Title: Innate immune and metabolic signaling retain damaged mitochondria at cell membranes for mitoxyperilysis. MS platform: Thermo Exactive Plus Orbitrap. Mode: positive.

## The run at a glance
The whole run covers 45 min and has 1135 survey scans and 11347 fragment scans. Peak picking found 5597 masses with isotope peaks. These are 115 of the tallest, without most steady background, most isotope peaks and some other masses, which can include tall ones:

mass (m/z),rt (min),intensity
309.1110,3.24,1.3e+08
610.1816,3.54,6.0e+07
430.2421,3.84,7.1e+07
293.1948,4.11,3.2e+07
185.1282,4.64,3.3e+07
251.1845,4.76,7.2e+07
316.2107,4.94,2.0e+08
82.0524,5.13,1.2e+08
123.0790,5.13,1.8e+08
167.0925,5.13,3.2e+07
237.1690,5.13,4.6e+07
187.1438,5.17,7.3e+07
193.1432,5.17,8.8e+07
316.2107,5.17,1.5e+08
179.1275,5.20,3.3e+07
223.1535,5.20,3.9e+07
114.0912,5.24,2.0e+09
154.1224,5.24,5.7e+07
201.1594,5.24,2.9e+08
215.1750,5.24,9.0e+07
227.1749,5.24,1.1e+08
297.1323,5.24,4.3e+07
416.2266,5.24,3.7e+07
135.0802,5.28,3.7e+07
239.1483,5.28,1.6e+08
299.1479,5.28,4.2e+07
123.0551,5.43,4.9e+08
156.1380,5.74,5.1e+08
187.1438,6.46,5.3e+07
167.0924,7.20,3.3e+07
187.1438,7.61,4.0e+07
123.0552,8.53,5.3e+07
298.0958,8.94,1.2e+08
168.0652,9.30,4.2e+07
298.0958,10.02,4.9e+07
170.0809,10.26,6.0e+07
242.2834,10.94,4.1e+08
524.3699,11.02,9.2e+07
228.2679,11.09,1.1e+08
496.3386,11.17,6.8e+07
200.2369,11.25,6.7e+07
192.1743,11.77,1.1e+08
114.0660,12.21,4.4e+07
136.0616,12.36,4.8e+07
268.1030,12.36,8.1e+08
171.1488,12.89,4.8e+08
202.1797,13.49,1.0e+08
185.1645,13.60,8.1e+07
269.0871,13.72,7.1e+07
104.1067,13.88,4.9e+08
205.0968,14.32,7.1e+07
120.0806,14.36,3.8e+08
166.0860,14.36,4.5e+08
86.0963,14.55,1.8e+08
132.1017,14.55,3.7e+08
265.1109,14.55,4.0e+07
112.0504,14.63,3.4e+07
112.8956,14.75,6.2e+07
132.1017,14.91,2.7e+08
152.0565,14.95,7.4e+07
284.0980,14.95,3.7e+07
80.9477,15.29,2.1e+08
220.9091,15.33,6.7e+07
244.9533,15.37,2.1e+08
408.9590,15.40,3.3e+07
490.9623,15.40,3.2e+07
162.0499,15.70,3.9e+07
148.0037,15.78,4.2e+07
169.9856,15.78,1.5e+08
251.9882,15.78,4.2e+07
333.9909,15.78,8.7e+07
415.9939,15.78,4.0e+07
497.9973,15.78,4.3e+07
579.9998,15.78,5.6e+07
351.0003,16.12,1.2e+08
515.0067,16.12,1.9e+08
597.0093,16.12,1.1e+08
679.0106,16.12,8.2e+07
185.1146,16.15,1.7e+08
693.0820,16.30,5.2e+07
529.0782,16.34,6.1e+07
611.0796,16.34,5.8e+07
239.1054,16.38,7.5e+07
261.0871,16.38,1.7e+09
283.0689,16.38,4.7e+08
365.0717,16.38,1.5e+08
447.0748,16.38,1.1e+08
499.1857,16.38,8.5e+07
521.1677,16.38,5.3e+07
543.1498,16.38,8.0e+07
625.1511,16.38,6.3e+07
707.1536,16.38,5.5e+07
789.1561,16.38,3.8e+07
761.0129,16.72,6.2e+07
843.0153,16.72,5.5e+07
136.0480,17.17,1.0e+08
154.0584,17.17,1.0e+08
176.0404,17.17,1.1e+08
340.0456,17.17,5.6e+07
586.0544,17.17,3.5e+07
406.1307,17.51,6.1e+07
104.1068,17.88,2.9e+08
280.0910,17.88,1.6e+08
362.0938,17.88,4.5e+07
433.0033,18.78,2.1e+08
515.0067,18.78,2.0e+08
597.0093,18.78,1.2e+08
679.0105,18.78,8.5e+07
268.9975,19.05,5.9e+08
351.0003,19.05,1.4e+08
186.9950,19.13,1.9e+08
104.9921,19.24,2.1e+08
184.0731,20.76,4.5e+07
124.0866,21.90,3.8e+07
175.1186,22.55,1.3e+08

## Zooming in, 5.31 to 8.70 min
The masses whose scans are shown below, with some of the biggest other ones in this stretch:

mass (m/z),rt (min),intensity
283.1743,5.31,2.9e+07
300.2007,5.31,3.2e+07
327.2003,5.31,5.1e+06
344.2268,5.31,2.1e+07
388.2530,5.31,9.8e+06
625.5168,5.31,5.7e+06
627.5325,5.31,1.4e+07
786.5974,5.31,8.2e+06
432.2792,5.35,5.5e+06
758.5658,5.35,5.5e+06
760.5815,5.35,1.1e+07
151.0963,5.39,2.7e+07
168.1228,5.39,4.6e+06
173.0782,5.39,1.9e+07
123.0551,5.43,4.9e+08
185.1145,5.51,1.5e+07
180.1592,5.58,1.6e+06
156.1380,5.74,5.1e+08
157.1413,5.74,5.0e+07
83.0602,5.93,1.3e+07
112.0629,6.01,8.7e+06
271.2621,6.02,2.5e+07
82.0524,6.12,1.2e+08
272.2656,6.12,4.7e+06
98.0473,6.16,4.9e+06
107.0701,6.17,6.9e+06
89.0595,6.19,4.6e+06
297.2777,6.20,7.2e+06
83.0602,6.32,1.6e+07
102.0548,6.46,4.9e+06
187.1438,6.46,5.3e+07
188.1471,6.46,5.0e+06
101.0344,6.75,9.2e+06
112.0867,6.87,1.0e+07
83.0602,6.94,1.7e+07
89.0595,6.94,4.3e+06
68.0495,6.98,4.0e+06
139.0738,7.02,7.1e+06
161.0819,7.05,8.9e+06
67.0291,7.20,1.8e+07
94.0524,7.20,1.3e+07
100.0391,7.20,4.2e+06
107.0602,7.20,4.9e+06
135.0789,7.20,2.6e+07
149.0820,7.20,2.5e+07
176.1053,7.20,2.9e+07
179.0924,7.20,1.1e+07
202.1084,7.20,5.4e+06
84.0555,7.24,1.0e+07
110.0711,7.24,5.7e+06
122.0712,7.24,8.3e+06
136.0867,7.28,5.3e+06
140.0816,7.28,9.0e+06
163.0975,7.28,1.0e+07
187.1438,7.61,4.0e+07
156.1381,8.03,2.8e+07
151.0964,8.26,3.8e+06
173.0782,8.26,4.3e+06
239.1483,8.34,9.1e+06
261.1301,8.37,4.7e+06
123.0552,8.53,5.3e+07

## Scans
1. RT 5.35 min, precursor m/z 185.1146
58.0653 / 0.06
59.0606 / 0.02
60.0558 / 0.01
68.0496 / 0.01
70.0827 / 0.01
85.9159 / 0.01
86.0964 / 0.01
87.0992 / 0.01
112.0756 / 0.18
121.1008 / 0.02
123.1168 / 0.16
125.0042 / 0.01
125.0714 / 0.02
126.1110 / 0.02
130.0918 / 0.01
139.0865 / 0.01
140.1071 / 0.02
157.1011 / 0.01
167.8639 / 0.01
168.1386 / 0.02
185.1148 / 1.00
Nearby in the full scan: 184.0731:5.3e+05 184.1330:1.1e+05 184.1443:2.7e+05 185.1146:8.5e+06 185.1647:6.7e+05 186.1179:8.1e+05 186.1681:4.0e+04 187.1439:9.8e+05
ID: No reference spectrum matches. Formula: undetermined. By mass alone: 140.1071 C8H14NO+, 139.0865 C7H11N2O+, 125.0714 C6H9N2O+, 112.0756 C6H10NO+.

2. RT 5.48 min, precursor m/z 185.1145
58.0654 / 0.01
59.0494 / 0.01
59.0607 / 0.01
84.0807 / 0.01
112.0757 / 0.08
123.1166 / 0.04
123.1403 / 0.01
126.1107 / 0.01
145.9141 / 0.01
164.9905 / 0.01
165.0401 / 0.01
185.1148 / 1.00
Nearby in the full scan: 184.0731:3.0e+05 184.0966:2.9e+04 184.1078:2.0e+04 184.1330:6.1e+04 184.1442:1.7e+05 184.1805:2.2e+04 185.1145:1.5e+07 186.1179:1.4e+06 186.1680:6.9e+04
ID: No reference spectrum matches. Formula: undetermined. By mass alone: 112.0757 C6H10NO+, 59.0494 C3H7O+.

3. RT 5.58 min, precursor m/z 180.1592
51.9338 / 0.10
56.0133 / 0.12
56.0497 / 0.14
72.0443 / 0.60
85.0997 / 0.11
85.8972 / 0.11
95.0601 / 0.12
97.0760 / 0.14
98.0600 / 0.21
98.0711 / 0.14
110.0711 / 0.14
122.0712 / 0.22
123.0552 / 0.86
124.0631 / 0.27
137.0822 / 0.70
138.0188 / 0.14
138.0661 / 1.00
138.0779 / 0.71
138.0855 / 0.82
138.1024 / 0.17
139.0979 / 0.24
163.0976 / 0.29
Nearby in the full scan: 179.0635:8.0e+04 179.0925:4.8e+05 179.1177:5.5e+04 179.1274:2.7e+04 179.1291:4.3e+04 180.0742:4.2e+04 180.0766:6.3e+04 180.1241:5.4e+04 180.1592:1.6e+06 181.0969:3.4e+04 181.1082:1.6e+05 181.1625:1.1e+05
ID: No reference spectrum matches. Formula: undetermined.

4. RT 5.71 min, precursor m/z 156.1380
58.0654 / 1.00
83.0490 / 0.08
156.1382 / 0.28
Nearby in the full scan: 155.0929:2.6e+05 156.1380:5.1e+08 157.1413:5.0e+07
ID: Likely Triacetonamine, CC1(C)CC(=O)CC(C)(C)N1 (C9H17NO, [M+H]+).
Peak assignments:
  156.1382: C9H18NO+ (precursor)
  83.0490: C5H7O+ (loss of C4H11N)
  58.0654: C3H8N+ (loss of C6H10O)
Chance of each structure for C9H17NO [M+H]+:
  Triacetonamine, CC1(C)CC(=O)CC(C)(C)N1, p=0.86
  other, p=0.14

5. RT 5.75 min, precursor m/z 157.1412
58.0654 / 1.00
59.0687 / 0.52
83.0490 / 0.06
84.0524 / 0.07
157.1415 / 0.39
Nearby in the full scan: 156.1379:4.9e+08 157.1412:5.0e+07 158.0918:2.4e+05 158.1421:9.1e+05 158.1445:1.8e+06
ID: Likely Triacetonamine, CC1(C)CC(=O)CC(C)(C)N1 (C9H17NO, [M+H]+). The selected precursor is its M+1 isotope peak.

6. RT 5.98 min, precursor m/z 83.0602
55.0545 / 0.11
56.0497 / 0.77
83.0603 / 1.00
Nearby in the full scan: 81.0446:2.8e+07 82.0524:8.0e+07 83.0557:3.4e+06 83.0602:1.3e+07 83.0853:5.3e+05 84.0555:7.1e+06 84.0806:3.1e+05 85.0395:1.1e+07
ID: Composition C4H7N2+; not identified further.
Peak assignments:
  83.0603: C4H7N2+ (precursor)
  56.0497: C3H6N+ (loss of HCN)

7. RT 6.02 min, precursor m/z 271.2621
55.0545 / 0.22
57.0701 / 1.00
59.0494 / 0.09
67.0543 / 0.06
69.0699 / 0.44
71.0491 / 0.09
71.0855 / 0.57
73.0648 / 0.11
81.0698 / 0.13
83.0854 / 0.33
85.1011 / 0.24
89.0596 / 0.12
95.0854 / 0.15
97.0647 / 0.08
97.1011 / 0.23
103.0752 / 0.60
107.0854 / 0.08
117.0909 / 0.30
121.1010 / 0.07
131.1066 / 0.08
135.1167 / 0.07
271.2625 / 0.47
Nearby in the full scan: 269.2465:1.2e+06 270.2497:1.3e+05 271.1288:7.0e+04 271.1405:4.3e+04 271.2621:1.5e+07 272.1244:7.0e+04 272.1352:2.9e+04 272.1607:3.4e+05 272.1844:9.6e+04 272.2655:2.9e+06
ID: C17H35O2+; most likely C17H34O2 as [M+H]+. No structure assigned.
Peak assignments:
  271.2625: C17H35O2+ (precursor)
  135.1167: C10H15+
  131.1066: C7H15O2+
  121.1010: C9H13+
  117.0909: C6H13O2+
  107.0854: C8H11+
  103.0752: C5H11O2+
  97.1011: C7H13+
  97.0647: C6H9O+
  95.0854: C7H11+
  85.1011: C6H13+
  83.0854: C6H11+
  81.0698: C6H9+
  73.0648: C4H9O+
  71.0855: C5H11+
  71.0491: C4H7O+
  69.0699: C5H9+
  67.0543: C5H7+
  59.0494: C3H7O+
  57.0701: C4H9+
  55.0545: C4H7+
Chance of each structure for C17H34O2 [M+H]+:
  Methyl hexadecanoate, CCCCCCCCCCCCCCCC(=O)OC, p=0.19
  other, p=0.81

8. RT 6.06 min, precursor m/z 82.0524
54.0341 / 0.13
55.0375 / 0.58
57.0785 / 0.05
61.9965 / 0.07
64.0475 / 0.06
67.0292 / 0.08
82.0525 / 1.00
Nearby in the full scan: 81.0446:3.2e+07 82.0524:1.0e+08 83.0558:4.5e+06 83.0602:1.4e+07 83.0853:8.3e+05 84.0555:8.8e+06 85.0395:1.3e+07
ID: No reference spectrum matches. Formula: undetermined. By mass alone: 67.0292 C3H3N2+, 54.0341 C3H4N+.

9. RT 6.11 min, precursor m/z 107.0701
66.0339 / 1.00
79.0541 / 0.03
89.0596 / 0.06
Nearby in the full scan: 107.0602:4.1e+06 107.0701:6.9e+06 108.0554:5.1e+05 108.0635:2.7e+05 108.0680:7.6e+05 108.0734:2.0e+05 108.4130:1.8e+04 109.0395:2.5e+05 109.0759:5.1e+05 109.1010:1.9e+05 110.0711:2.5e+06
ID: Composition C4H11O3+; not identified further. Some main peaks are unassigned, so the spectrum may be mixed.

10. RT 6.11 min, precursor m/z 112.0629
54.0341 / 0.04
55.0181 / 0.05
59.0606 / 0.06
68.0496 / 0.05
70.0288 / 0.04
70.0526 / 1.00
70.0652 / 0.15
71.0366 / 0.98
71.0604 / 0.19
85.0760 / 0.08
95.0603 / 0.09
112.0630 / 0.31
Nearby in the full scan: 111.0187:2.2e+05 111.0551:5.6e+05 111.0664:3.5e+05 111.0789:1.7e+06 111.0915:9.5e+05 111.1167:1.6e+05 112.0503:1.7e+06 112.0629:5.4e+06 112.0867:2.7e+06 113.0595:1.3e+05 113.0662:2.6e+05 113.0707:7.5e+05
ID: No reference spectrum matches. Formula: undetermined. Losses from the precursor: C2H2O to 70.0526. By mass alone: 95.0603 C5H7N2+, 71.0604 C3H7N2+, 70.0652 C4H8N+, 68.0496 C4H6N+, 59.0606 C2H7N2+, 55.0181 C3H3O+.

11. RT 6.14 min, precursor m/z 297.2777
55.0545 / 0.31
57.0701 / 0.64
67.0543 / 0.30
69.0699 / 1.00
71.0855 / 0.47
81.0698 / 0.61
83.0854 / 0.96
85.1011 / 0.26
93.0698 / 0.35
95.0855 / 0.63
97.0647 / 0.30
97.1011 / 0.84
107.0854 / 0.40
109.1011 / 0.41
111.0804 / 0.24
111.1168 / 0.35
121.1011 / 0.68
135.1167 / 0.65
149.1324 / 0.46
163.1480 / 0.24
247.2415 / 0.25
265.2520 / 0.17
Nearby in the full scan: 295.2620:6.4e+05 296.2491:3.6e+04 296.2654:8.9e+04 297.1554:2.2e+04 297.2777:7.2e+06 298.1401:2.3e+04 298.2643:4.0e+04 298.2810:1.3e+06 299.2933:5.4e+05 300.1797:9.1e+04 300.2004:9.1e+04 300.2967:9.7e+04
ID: Tentatively the lipid FA 18:1 methyl ester (C19H36O2, [M+H]+).
Peak assignments:
  265.2520: C18H33O+ (loss of CH4O)
  247.2415: C18H31+
  163.1480: C12H19+
  149.1324: C11H17+
  135.1167: C10H15+
  121.1011: C9H13+
  111.1168: C8H15+
  111.0804: C7H11O+
  109.1011: C8H13+
  107.0854: C8H11+
  97.1011: C7H13+
  97.0647: C6H9O+
  95.0855: C7H11+
  93.0698: C7H9+
  85.1011: C6H13+
  83.0854: C6H11+
  81.0698: C6H9+
  71.0855: C5H11+
  69.0699: C5H9+
  67.0543: C5H7+
  57.0701: C4H9+
  55.0545: C4H7+

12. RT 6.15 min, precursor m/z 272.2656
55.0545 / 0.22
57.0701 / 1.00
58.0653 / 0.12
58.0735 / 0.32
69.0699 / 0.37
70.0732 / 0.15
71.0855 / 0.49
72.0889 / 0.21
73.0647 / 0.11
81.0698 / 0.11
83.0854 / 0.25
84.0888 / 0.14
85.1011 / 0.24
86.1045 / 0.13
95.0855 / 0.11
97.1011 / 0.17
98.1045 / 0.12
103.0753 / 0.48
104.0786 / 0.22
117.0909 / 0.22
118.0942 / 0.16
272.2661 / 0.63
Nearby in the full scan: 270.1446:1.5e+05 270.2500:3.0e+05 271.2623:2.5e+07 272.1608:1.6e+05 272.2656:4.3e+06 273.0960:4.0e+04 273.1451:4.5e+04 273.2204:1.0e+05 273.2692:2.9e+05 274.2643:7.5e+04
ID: C17H35O2+; most likely C17H34O2 as [M+H]+. No structure assigned. Class: Fatty Acyls. The selected precursor is its M+1 isotope peak.

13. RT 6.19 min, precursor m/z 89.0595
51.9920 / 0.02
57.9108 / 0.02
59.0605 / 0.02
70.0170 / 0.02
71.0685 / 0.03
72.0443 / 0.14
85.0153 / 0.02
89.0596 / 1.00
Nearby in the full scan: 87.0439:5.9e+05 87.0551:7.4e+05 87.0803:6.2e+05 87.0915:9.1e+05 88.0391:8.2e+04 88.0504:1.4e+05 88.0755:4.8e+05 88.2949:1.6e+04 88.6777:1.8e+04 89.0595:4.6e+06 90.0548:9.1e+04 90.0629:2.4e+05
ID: Composition C4H9O2+; not identified further. Another ion of the same compound would help confirm this.

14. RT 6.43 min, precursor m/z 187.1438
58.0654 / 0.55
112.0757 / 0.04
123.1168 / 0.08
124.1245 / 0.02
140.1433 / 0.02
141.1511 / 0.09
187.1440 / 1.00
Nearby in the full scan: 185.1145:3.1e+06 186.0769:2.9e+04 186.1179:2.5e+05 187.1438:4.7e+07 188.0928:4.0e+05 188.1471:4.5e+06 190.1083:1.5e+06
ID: Tentatively 2,2,6,6-tetramethyl-4-nitropiperidine, CC1(C)CC([N+](=O)[O-])CC(C)(C)N1 (C9H18N2O2, [M+H]+).
Peak assignments:
  187.1440: C9H19N2O2+ (precursor)
  112.0757: C6H10NO+ (loss of C3H9NO)
  58.0654: C3H8N+
Chance of each structure for C9H18N2O2 [M+H]+:
  2,2,6,6-tetramethyl-4-nitropiperidine, CC1(C)CC([N+](=O)[O-])CC(C)(C)N1, p=0.62
  other, p=0.38

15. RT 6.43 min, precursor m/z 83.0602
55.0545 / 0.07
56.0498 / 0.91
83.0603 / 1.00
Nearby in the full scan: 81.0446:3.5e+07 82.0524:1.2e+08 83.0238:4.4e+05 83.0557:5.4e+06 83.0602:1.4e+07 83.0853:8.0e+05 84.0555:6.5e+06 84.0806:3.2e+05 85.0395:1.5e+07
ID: C4H7N2+; most likely C4H6N2 as [M+H]+. No structure assigned.
Peak assignments:
  83.0603: C4H7N2+ (precursor)
  56.0498: C3H6N+ (loss of HCN)
Chance of each structure for C4H6N2 [M+H]+:
  Fomepizole, Cc1cn[nH]c1, p=0.41
  4-methylimidazole, Cc1cnc[nH]1, p=0.07
  other, p=0.52

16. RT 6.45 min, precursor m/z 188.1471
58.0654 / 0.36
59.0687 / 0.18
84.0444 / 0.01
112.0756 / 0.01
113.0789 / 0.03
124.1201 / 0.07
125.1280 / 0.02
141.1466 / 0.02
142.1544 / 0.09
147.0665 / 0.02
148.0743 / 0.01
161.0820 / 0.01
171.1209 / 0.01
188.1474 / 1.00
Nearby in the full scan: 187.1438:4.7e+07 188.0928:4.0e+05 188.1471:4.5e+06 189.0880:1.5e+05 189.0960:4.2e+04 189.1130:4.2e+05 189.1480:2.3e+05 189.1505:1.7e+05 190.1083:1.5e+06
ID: Tentatively 2,2,6,6-tetramethyl-4-nitropiperidine, CC1(C)CC([N+](=O)[O-])CC(C)(C)N1 (C9H18N2O2, [M+H]+). The selected precursor is its M+1 isotope peak.

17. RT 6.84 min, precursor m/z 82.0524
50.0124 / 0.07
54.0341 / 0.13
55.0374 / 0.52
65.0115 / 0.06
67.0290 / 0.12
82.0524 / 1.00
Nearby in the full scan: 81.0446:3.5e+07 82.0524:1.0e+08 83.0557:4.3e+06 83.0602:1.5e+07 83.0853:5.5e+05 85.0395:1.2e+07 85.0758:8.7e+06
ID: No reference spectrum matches. Formula: undetermined. By mass alone: 67.0290 C3H3N2+, 54.0341 C3H4N+.

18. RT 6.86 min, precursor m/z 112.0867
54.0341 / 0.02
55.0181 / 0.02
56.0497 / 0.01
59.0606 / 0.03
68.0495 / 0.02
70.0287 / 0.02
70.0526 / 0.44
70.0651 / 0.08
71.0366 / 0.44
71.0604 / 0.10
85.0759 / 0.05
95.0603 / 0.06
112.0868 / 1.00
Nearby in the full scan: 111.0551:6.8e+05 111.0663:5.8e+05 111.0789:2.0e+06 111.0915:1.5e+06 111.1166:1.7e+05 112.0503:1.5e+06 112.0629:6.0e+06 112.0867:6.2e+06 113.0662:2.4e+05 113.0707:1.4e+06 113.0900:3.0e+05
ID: C5H10N3+; most likely C5H9N3 as [M+H]+. No structure assigned. The spectrum may be mixed.
Peak assignments:
  112.0868: C5H10N3+ (precursor)
  95.0603: C5H7N2+ (loss of NH3)
  85.0759: C4H9N2+ (loss of HCN)
  71.0604: C3H7N2+ (loss of C2H3N)
  70.0651: C4H8N+ (loss of CH2N2)
  68.0495: C4H6N+ (loss of CH4N2)
  59.0606: C2H7N2+ (loss of C3H3N)
  54.0341: C3H4N+ (loss of C2H6N2)

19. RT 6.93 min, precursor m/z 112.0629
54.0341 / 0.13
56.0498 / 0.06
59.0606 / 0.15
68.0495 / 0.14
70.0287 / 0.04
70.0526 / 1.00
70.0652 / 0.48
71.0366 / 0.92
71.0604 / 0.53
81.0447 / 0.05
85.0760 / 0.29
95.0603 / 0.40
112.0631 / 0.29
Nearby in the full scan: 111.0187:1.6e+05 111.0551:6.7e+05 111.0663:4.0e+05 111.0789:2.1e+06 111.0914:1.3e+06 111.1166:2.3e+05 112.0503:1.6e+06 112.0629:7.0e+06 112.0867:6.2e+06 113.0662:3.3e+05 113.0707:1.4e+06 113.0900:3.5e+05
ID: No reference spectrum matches. Formula: undetermined. Losses from the precursor: C2H2O to 70.0526. By mass alone: 95.0603 C5H7N2+, 81.0447 C4H5N2+, 71.0604 C3H7N2+, 70.0652 C4H8N+, 68.0495 C4H6N+, 59.0606 C2H7N2+, 56.0498 C3H6N+, 54.0341 C3H4N+. The spectrum may be mixed.

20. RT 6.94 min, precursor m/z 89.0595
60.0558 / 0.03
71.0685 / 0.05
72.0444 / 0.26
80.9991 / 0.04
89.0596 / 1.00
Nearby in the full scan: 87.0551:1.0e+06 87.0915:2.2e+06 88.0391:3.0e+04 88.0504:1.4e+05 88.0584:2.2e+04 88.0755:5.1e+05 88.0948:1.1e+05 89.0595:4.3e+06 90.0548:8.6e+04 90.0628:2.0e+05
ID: Best ion formula, uncertain: C4H9O2+.

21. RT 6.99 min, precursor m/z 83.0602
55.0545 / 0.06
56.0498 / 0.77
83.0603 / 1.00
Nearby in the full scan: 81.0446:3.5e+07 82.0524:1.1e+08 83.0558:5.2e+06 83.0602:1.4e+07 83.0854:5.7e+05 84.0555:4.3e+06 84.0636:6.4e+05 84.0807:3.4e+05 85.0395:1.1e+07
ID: C4H7N2+; most likely C4H6N2 as [M+H]+. No structure assigned. Class: Azoles.
Peak assignments:
  83.0603: C4H7N2+ (precursor)
  56.0498: C3H6N+ (loss of HCN)
Chance of each structure for C4H6N2 [M+H]+:
  Fomepizole, Cc1cn[nH]c1, p=0.20
  4-methylimidazole, Cc1cnc[nH]1, p=0.07
  other, p=0.73

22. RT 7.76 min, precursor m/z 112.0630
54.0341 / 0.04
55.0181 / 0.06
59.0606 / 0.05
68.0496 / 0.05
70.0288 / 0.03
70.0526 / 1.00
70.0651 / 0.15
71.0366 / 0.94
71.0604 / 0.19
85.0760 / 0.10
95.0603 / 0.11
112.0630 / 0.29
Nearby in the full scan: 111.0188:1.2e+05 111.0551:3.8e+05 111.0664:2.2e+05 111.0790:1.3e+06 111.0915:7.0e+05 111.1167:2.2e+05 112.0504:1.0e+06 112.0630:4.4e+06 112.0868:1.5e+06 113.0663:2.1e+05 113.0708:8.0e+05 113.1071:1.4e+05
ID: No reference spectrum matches. Formula: undetermined. Losses from the precursor: C2H2O to 70.0526. By mass alone: 95.0603 C5H7N2+, 71.0604 C3H7N2+, 70.0651 C4H8N+, 68.0496 C4H6N+, 59.0606 C2H7N2+, 55.0181 C3H3O+.

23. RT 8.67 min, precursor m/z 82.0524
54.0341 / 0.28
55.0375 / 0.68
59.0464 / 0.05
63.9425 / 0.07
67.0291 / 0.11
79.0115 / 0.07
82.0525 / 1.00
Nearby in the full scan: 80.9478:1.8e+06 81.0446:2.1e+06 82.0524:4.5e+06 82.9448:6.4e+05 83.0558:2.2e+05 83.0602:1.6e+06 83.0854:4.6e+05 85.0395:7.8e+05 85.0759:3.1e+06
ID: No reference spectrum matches. Formula: undetermined. By mass alone: 67.0291 C3H3N2+, 54.0341 C3H4N+.

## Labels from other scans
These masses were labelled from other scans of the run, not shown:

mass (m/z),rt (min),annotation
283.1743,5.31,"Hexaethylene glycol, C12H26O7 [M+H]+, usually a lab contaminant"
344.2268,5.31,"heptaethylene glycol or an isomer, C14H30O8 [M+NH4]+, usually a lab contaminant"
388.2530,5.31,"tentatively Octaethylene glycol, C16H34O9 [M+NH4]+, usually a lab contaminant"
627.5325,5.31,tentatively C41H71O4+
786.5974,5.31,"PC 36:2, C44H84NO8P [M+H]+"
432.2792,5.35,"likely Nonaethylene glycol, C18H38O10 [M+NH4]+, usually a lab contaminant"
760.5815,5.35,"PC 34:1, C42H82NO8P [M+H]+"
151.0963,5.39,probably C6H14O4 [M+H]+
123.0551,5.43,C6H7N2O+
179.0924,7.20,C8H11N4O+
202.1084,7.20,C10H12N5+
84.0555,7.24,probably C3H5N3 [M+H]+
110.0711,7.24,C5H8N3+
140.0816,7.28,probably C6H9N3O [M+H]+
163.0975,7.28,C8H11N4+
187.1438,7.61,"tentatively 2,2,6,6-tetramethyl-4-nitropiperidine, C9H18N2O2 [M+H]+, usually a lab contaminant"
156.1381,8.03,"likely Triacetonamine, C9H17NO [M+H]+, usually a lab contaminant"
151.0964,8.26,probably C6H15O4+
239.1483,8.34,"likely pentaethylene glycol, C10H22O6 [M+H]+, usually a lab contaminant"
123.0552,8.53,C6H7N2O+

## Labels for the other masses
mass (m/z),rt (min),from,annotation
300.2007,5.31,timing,"probably [M+NH4]+ of the molecule that gives 283.1743 (Hexaethylene glycol), usually a lab contaminant"
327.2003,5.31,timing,"probably [M+H]+ of the molecule that gives 344.2268 (heptaethylene glycol or an isomer), usually a lab contaminant"
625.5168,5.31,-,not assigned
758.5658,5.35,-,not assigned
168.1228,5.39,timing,probably [M+NH4]+ of the molecule that gives 151.0963 (C6H14O4)
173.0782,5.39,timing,probably [M+Na]+ of the molecule that gives 151.0963 (C6H14O4)
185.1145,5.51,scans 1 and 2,not assigned
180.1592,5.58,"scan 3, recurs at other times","not assigned (perhaps background, or a peak's tail)"
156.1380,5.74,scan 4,"likely Triacetonamine, C9H17NO [M+H]+, usually a lab contaminant"
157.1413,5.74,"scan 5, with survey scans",probably an isotope peak of 156.1380
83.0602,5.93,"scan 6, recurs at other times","C4H7N2+ (perhaps background, or a peak's tail)"
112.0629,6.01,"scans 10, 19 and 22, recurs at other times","not assigned (perhaps background, or a peak's tail)"
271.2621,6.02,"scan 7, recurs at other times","probably C17H34O2 [M+H]+ (perhaps background, or a peak's tail)"
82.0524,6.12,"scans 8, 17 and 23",not assigned
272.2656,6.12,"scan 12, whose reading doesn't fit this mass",not assigned
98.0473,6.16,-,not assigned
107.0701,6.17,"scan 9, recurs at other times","probably C4H11O3+ (the spectrum may be mixed) (perhaps background, or a peak's tail)"
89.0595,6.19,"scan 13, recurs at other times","probably C4H9O2+ (perhaps background, or a peak's tail)"
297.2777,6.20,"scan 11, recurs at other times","tentatively FA 18:1 methyl ester, C19H36O2 [M+H]+ (perhaps background, or a peak's tail)"
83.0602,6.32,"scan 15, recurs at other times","probably C4H6N2 [M+H]+ (perhaps background, or a peak's tail)"
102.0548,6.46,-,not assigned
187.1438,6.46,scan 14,"tentatively 2,2,6,6-tetramethyl-4-nitropiperidine, C9H18N2O2 [M+H]+, usually a lab contaminant"
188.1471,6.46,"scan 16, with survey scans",probably an isotope peak of 187.1438
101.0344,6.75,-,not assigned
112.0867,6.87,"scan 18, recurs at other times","probably C5H9N3 [M+H]+ (the spectrum may be mixed) (perhaps background, or a peak's tail)"
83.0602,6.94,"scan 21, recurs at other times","probably C4H6N2 [M+H]+ (perhaps background, or a peak's tail)"
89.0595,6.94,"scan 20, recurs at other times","tentatively C4H9O2+ (perhaps background, or a peak's tail)"
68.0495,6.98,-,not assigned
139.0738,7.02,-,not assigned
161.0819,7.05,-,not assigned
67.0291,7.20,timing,probably [M+H-NH3]+ of the molecule that gives 84.0555 (C3H5N3)
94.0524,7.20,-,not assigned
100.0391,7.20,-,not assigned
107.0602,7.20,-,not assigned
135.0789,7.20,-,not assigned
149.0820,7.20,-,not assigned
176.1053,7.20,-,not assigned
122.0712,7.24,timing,probably [M+H-H2O]+ of the molecule that gives 140.0816 (C6H9N3O)
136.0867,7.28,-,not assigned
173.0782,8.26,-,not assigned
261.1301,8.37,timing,"probably [M+Na]+ of the molecule that gives 239.1483 (likely pentaethylene glycol), usually a lab contaminant"

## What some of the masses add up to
- At 5.31 min, 2 masses probably come from one molecule, Hexaethylene glycol (C12H26O7), usually a lab contaminant: 283.1743 [M+H]+ and 300.2007 [M+NH4]+.
- At 5.31 min, 2 masses probably come from one molecule, heptaethylene glycol or an isomer (C14H30O8), usually a lab contaminant: 344.2268 [M+NH4]+ and 327.2003 [M+H]+.
- At 5.39 min, 3 masses probably come from one molecule, C6H14O4: 151.0963 [M+H]+, 173.0782 [M+Na]+ and 168.1228 [M+NH4]+.
- At 7.24 min, 2 masses probably come from one molecule, C3H5N3: 84.0555 [M+H]+ and 67.0291 [M+H-NH3]+.
- At 7.28 min, 2 masses probably come from one molecule, C6H9N3O: 140.0816 [M+H]+ and 122.0712 [M+H-H2O]+.
- At 8.34 min, 2 masses probably come from one molecule, likely pentaethylene glycol (C10H22O6), usually a lab contaminant: 239.1483 [M+H]+ and 261.1301 [M+Na]+.